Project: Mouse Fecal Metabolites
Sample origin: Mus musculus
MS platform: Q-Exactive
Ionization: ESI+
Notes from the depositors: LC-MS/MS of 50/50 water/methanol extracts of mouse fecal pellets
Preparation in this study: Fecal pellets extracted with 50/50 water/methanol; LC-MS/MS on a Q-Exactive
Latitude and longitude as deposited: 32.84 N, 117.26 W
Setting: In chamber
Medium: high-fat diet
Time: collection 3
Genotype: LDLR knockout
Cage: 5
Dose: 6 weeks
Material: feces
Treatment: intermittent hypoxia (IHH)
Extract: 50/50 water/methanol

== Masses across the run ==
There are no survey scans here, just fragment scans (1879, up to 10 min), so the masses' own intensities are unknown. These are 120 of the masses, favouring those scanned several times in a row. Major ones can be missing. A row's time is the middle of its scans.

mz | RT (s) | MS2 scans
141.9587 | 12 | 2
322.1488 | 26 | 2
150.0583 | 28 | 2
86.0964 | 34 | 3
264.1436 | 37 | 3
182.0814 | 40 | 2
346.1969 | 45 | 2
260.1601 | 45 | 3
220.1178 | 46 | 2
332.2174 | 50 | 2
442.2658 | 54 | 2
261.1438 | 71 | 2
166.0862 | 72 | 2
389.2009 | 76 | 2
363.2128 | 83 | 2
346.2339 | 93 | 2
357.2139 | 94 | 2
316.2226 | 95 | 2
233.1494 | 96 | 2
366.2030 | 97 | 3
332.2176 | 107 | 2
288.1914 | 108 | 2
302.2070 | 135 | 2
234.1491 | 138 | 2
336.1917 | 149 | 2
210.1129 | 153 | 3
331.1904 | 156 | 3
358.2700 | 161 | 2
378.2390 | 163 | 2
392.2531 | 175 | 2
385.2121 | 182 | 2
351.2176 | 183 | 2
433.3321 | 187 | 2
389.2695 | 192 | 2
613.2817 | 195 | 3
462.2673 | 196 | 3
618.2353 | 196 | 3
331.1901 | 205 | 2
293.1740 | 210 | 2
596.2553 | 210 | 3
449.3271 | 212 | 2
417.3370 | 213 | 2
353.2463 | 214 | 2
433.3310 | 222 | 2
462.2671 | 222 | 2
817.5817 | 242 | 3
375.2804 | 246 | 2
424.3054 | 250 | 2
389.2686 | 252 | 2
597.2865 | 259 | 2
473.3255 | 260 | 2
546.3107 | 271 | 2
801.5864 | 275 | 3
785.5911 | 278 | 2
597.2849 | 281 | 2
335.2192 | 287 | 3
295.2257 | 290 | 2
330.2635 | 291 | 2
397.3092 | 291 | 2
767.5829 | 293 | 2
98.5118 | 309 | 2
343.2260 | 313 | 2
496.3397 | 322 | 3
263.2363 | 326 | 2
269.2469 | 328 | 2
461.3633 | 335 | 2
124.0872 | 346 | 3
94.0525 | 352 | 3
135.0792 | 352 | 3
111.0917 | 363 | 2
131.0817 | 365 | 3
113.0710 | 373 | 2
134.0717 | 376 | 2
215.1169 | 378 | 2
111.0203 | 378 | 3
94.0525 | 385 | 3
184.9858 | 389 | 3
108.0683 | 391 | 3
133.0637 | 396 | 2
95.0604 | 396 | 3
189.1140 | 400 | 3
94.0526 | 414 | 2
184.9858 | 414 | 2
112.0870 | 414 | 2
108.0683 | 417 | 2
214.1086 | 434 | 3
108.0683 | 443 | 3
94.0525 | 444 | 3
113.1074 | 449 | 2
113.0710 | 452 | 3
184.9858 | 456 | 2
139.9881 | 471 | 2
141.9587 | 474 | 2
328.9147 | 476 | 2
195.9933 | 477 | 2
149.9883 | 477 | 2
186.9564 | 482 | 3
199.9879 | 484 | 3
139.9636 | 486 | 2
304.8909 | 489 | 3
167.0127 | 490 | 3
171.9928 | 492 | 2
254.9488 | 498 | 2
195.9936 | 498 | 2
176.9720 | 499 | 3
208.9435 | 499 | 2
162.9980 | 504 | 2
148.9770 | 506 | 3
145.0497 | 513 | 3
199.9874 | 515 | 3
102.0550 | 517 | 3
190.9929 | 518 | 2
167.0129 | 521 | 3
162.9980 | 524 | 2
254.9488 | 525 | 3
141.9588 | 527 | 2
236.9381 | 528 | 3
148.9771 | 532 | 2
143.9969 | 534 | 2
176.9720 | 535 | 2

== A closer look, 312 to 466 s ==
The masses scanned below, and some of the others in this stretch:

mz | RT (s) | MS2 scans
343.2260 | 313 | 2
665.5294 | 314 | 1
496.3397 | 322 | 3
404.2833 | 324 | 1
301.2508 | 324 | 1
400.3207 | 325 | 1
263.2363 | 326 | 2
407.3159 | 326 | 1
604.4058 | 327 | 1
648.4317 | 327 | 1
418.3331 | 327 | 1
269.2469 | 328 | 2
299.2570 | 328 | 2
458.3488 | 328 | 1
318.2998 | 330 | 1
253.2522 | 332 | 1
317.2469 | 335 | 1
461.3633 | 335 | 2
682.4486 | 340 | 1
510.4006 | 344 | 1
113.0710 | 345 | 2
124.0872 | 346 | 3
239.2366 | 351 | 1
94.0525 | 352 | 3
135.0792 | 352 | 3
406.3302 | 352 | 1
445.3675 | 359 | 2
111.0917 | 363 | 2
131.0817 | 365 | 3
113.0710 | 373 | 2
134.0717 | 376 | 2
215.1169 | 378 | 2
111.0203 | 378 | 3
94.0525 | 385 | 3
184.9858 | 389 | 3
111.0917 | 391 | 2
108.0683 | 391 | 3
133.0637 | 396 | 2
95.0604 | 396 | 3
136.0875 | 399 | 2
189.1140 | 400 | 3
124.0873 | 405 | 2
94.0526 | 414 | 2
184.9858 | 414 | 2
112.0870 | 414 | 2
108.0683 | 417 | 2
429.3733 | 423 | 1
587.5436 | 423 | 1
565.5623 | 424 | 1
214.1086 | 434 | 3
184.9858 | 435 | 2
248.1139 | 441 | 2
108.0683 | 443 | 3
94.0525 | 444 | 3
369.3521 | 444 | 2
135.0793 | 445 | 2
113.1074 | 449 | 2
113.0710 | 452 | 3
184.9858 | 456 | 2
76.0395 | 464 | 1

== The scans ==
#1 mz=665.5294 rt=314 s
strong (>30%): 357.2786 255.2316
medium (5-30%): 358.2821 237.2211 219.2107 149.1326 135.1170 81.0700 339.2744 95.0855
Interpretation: Ranked ion formulas (unconfirmed): C38H74NaO7+, score 0.09. Low-mass fragments fit 149.1326 C11H17+, 135.1170 C10H15+, 95.0855 C7H11+, 81.0700 C6H9+.

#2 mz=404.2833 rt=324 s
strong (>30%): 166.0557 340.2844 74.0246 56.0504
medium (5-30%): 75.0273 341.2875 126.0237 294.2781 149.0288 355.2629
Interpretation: Ion C21H42NO4S+, likely [M+H]+ of C21H41NO4S; structure open.
Structure candidates for C21H41NO4S [M+H]+, most likely first: 15% 2-(hexadecanoylamino)-4-methylsulfinylbutanoic acid, CCCCCCCCCCCCCCCC(=O)NC(CCS(C)=O)C(=O)O (in silico) | 85% something else
Assigned peaks: 56.0504: C3H6N+ | 74.0246: C2H4NO2+ | 75.0273: C3H7S+ | 149.0288: C8H7NS+• | 294.2781: C19H36NO+ | 340.2844: C20H38NO3+ (loss of CH4OS)

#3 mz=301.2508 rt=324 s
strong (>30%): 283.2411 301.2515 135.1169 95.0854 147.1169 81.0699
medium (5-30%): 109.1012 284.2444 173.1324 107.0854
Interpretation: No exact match. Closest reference: FA 20:3 ([M+H-H2O]+ 289.2526), shifted by +12.0000 (+C). Ion formula C21H33O+. The formula is firmer than the structure.
Assigned peaks: 81.0699: C6H9+ | 95.0854: C7H11+ | 107.0854: C8H11+ | 109.1012: C8H13+ | 135.1169: C10H15+ | 147.1169: C11H15+ | 173.1324: C13H17+ | 283.2411: C21H31+ (loss of H2O) | 301.2515: C21H33O+ (precursor)

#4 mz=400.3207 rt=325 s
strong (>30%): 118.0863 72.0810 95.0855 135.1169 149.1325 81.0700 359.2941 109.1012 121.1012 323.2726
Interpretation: Best ion formula, uncertain: C26H42NO2+.
Assigned peaks: 72.0810: C4H10N+ | 81.0700: C6H9+ | 95.0855: C7H11+ | 109.1012: C8H13+ | 118.0863: C5H12NO2+ | 121.1012: C9H13+ | 135.1169: C10H15+ | 149.1325: C11H17+ | 323.2726: C24H35+ (loss of C2H7NO2) | 359.2941: C24H39O2+ (loss of C2H3N)

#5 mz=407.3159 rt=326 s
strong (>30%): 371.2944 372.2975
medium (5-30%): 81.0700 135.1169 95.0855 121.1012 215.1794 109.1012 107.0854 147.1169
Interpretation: Methyl Deoxycholate, C25H42O4, [M+H]+, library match (level 2). SMILES COC(=O)CCC(C)C1CCC2C3CCC4CC(O)CCC4(C)C3CC(O)C12C.
Assigned peaks: 81.0700: C6H9+ | 95.0855: C7H11+ | 107.0854: C8H11+ | 109.1012: C8H13+ | 121.1012: C9H13+ | 135.1169: C10H15+ | 147.1169: C11H15+ | 215.1794: C16H23+ | 371.2944: C25H39O2+ (loss of 2 H2O)

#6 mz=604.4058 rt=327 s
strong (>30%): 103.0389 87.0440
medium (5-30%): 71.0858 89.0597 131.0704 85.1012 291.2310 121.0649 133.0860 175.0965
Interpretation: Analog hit: Nonoxynol-9 | CCCCCCCCCc1ccc(OCCOCCOCCOCCOCCOCCOCCOCCOCCO)cc1 | [M+NH4]+ | delta -30.0470 | -C2H6. That gives C31H54O10 ([M+NH4]+). The link is tentative.
Assigned peaks: 71.0858: C5H11+ | 85.1012: C6H13+ | 87.0440: C4H7O2+ | 89.0597: C4H9O2+ | 103.0389: C4H7O3+ | 121.0649: C8H9O+ | 131.0704: C6H11O3+ | 133.0860: C6H13O3+ | 175.0965: C8H15O4+ | 291.2310: C19H31O2+

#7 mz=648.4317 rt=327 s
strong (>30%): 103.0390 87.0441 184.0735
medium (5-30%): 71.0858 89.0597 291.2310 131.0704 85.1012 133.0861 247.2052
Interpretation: Low-mass fragments fit 103.0390 C4H7O3+, 89.0597 C4H9O2+, 87.0441 C4H7O2+, 85.1012 C6H13+, 71.0858 C5H11+. Possible markers: 89.0597 (polyethylene glycol unit).

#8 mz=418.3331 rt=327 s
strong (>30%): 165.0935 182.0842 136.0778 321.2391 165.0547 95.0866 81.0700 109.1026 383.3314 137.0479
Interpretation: Best ion formula, uncertain: C26H44NO3+. A better scan would help confirm this. Much of the strong signal is not assigned to this ion.

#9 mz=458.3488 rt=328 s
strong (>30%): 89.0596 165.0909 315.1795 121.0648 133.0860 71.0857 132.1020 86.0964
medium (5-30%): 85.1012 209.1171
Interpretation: Ion formula C25H48NO6+; adduct and structure open.
Assigned peaks: 71.0857: C5H11+ | 85.1012: C6H13+ | 121.0648: C8H9O+ | 165.0909: C10H13O2+ | 209.1171: C12H17O3+ | 315.1795: C16H27O6+

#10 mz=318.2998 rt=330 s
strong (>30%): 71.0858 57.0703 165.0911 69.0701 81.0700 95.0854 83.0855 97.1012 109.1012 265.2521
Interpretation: Best ion formula, uncertain: C18H40NO3+.
Structure candidates for C18H36O3 [M+NH4]+, most likely first: 9% 8-hydroxyoctadecanoic acid, CCCCCCCCCCC(O)CCCCCCC(=O)O | 7% 7-hydroxyoctadecanoic acid, CCCCCCCCCCCC(O)CCCCCC(=O)O | 84% something else
Assigned peaks: 57.0703: C4H9+ | 69.0701: C5H9+ | 71.0858: C5H11+ | 81.0700: C6H9+ | 83.0855: C6H11+ | 95.0854: C7H11+ | 97.1012: C7H13+ | 109.1012: C8H13+ | 265.2521: C18H33O+ (loss of 2 H2O + NH3)

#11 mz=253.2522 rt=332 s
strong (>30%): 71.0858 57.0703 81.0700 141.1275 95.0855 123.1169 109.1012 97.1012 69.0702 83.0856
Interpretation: Ion formula C17H33O+; adduct and structure open. Likely class: Fatty Acyls.
Assigned peaks: 57.0703: C4H9+ | 69.0702: C5H9+ | 71.0858: C5H11+ | 81.0700: C6H9+ | 83.0856: C6H11+ | 95.0855: C7H11+ | 97.1012: C7H13+ | 109.1012: C8H13+ | 123.1169: C9H15+ | 141.1275: C9H17O+

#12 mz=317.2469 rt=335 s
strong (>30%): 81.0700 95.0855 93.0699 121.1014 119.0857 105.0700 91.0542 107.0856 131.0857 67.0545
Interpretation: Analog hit: 6-pentadeca-1,3,6,9-tetraenyloxan-2-one | CCCCCC=CCC=CCC=CC=CC1CCCC(=O)O1 | [M+H]+ | delta +14.0157 | +CH2. So [M+H]+ of C21H32O2. Reads as one more CH2 (methylated form or homolog). The formula is firmer than the structure.
Assigned peaks: 67.0545: C5H7+ | 81.0700: C6H9+ | 91.0542: C7H7+ | 93.0699: C7H9+ | 95.0855: C7H11+ | 105.0700: C8H9+ | 107.0856: C8H11+ | 119.0857: C9H11+ | 121.1014: C9H13+ | 131.0857: C10H11+

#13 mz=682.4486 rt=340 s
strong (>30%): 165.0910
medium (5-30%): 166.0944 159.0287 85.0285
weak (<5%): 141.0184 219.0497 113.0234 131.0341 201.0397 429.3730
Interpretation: Ion C37H64NO10+, likely [M+NH4]+ of C37H60O10; structure open.
Assigned peaks: 85.0285: C4H5O2+ | 113.0234: C5H5O3+ | 141.0184: C6H5O4+ | 159.0287: C6H7O5+ | 165.0910: C10H13O2+ | 219.0497: C8H11O7+

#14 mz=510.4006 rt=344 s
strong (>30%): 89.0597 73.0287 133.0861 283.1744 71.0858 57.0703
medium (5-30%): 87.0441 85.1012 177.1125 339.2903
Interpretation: Ion C26H56NO8+, likely [M+NH4]+ of C26H52O8; structure open. Likely class: Carboxylic acids and derivatives.
Structure candidates for C26H52O8 [M+NH4]+, most likely first: 5% CCCCCCCCCCCCCOCCOCCOCCOCCOCCOCCOC=O (in silico) | 5% CCCCCCCCCCCCCC(=O)OCCOCCOCCOCCOCCOCCO | 90% something else
Assigned peaks: 57.0703: C4H9+ | 71.0858: C5H11+ | 73.0287: C3H5O2+ | 85.1012: C6H13+ | 87.0441: C4H7O2+ | 89.0597: C4H9O2+ | 133.0861: C6H13O3+ | 177.1125: C8H17O4+ | 283.1744: C12H27O7+

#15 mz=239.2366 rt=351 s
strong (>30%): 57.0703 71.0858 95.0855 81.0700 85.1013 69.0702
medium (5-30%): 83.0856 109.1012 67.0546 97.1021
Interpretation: Ion formula C16H31O+; adduct and structure open. Likely class: Fatty Acyls.
Assigned peaks: 57.0703: C4H9+ | 67.0546: C5H7+ | 69.0702: C5H9+ | 71.0858: C5H11+ | 81.0700: C6H9+ | 83.0856: C6H11+ | 85.1013: C6H13+ | 95.0855: C7H11+ | 97.1021: C7H13+ | 109.1012: C8H13+

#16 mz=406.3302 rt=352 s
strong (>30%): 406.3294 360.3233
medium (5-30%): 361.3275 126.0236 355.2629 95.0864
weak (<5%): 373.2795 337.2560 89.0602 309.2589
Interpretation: Ion C23H45NNaO3+, likely [M+Na]+ of C23H45NO3; structure open. This ion alone may not settle the call.
Assigned peaks: 95.0864: C7H11+ | 360.3233: C22H43NNaO+ (loss of CH2O2) | 406.3294: C23H45NNaO3+ (precursor)

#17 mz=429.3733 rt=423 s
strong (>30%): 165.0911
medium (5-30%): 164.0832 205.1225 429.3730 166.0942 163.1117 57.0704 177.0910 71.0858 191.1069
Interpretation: Ion formula C29H49O2+; adduct and structure open. Likely class: Prenol lipids.
Structure candidates for C29H48O2 [M+H]+, most likely first: 26% Cc1c(C)c2c(c(C)c1O)CCC(C)(C=CCC(C)CCCC(C)CCCC(C)C)O2 | 74% something else
Assigned peaks: 57.0704: C4H9+ | 71.0858: C5H11+ | 163.1117: C11H15O+ | 164.0832: C10H12O2+• | 165.0911: C10H13O2+ | 177.0910: C11H13O2+ | 191.1069: C12H15O2+ | 205.1225: C13H17O2+ | 429.3730: C29H49O2+ (precursor)

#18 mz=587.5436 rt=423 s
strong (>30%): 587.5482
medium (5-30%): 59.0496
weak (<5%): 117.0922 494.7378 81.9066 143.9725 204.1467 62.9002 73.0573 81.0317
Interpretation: [M+Na]+ of C36H72N2O2; a weak lead is N-[2-(hexadecanoylamino)ethyl]octadecanamide, CCCCCCCCCCCCCCCCCC(=O)NCCNC(=O)CCCCCCCCCCCCCCC or something close to it. This ion alone may not settle the call.
Assigned peaks: 59.0496: C3H7O+ | 81.0317: C3H6NaO+ | 117.0922: C6H13O2+ | 587.5482: C36H72N2NaO2+ (precursor)

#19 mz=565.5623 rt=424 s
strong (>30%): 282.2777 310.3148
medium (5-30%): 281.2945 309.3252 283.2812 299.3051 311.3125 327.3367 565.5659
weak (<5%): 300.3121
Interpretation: Elutes with scan 18, and the two masses fit one molecule, C36H72N2O2, as [M+Na]+ there and [M+H]+ here. [M+H]+ of C36H72N2O2; probably N-[2-(hexadecanoylamino)ethyl]octadecanamide, CCCCCCCCCCCCCCCCCC(=O)NCCNC(=O)CCCCCCCCCCCCCCC or a near isomer. Likely class: Fatty Acyls.
Assigned peaks: 281.2945: C18H37N2+ | 282.2777: C18H36NO+ | 299.3051: C18H39N2O+ | 309.3252: C20H41N2+ | 327.3367: C20H43N2O+ | 565.5659: C36H73N2O2+ (precursor)

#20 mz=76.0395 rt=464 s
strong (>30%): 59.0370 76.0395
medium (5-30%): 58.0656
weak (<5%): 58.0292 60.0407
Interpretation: Best ion formula, uncertain: C2H6NO2+.
Structure candidates for C2H5NO2 [M+H]+, most likely first: 11% N,N-dihydroxyethenamine, C=CN(O)O | 8% Glycine, NCC(=O)O | 6% Nitroethane, CC[N+](=O)[O-] | 5% 2-hydroxyacetamide, NC(=O)CO | 4% Acetohydroxamic acid, CC(=O)NO | 66% something else

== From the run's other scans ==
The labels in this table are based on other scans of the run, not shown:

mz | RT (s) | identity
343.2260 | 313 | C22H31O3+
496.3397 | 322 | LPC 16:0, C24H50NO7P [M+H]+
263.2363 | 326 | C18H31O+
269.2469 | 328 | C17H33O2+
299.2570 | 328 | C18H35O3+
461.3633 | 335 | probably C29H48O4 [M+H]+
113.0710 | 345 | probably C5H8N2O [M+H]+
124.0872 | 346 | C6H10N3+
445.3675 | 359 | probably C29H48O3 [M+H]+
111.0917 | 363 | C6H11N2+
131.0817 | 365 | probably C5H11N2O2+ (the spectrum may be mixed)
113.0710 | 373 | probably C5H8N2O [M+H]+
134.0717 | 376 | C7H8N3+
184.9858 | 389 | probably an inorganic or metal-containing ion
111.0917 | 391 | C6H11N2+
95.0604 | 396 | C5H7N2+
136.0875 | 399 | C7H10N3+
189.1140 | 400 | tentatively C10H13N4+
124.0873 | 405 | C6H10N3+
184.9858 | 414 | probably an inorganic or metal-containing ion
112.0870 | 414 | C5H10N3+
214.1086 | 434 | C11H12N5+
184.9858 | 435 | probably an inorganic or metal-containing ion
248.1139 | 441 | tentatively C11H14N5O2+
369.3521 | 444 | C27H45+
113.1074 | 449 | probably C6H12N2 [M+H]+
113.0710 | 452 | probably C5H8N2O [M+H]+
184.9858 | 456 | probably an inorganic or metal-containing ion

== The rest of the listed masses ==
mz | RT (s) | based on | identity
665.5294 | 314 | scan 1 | unlabelled
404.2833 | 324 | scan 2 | probably C21H41NO4S [M+H]+
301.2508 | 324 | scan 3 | C21H33O+
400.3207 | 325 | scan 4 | tentatively C26H42NO2+
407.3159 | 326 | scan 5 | putatively Methyl Deoxycholate, C25H42O4 [M+H]+
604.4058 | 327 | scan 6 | probably C31H54O10 [M+NH4]+
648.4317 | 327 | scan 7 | unlabelled
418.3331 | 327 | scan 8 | tentatively C26H44NO3+ (the spectrum may be mixed)
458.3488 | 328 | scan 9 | C25H48NO6+
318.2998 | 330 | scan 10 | tentatively C18H40NO3+
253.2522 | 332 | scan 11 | C17H33O+
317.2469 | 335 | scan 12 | probably C21H32O2 [M+H]+
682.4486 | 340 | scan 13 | probably C37H60O10 [M+NH4]+
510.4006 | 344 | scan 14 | probably C26H52O8 [M+NH4]+
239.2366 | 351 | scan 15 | C16H31O+
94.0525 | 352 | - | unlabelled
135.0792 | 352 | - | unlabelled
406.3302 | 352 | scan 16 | probably C23H45NO3 [M+Na]+
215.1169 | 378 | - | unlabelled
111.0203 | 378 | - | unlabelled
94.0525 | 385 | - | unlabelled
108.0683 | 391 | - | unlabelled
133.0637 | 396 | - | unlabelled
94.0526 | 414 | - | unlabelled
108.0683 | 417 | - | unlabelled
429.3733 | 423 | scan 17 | C29H49O2+
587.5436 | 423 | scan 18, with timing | probably [M+Na]+ of the molecule that gives 565.5623 (likely N-[2-(hexadecanoylamino)ethyl]octadecanamide or an isomer), usually a lab contaminant
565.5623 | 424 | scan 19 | likely N-[2-(hexadecanoylamino)ethyl]octadecanamide or an isomer, C36H72N2O2 [M+H]+, usually a lab contaminant
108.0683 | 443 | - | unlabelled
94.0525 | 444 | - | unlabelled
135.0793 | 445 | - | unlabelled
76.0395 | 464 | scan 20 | tentatively C2H6NO2+

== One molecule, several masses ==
- At 424 s, 2 masses probably come from one molecule, likely N-[2-(hexadecanoylamino)ethyl]octadecanamide or an isomer (C36H72N2O2), usually a lab contaminant: 565.5623 [M+H]+ and 587.5436 [M+Na]+.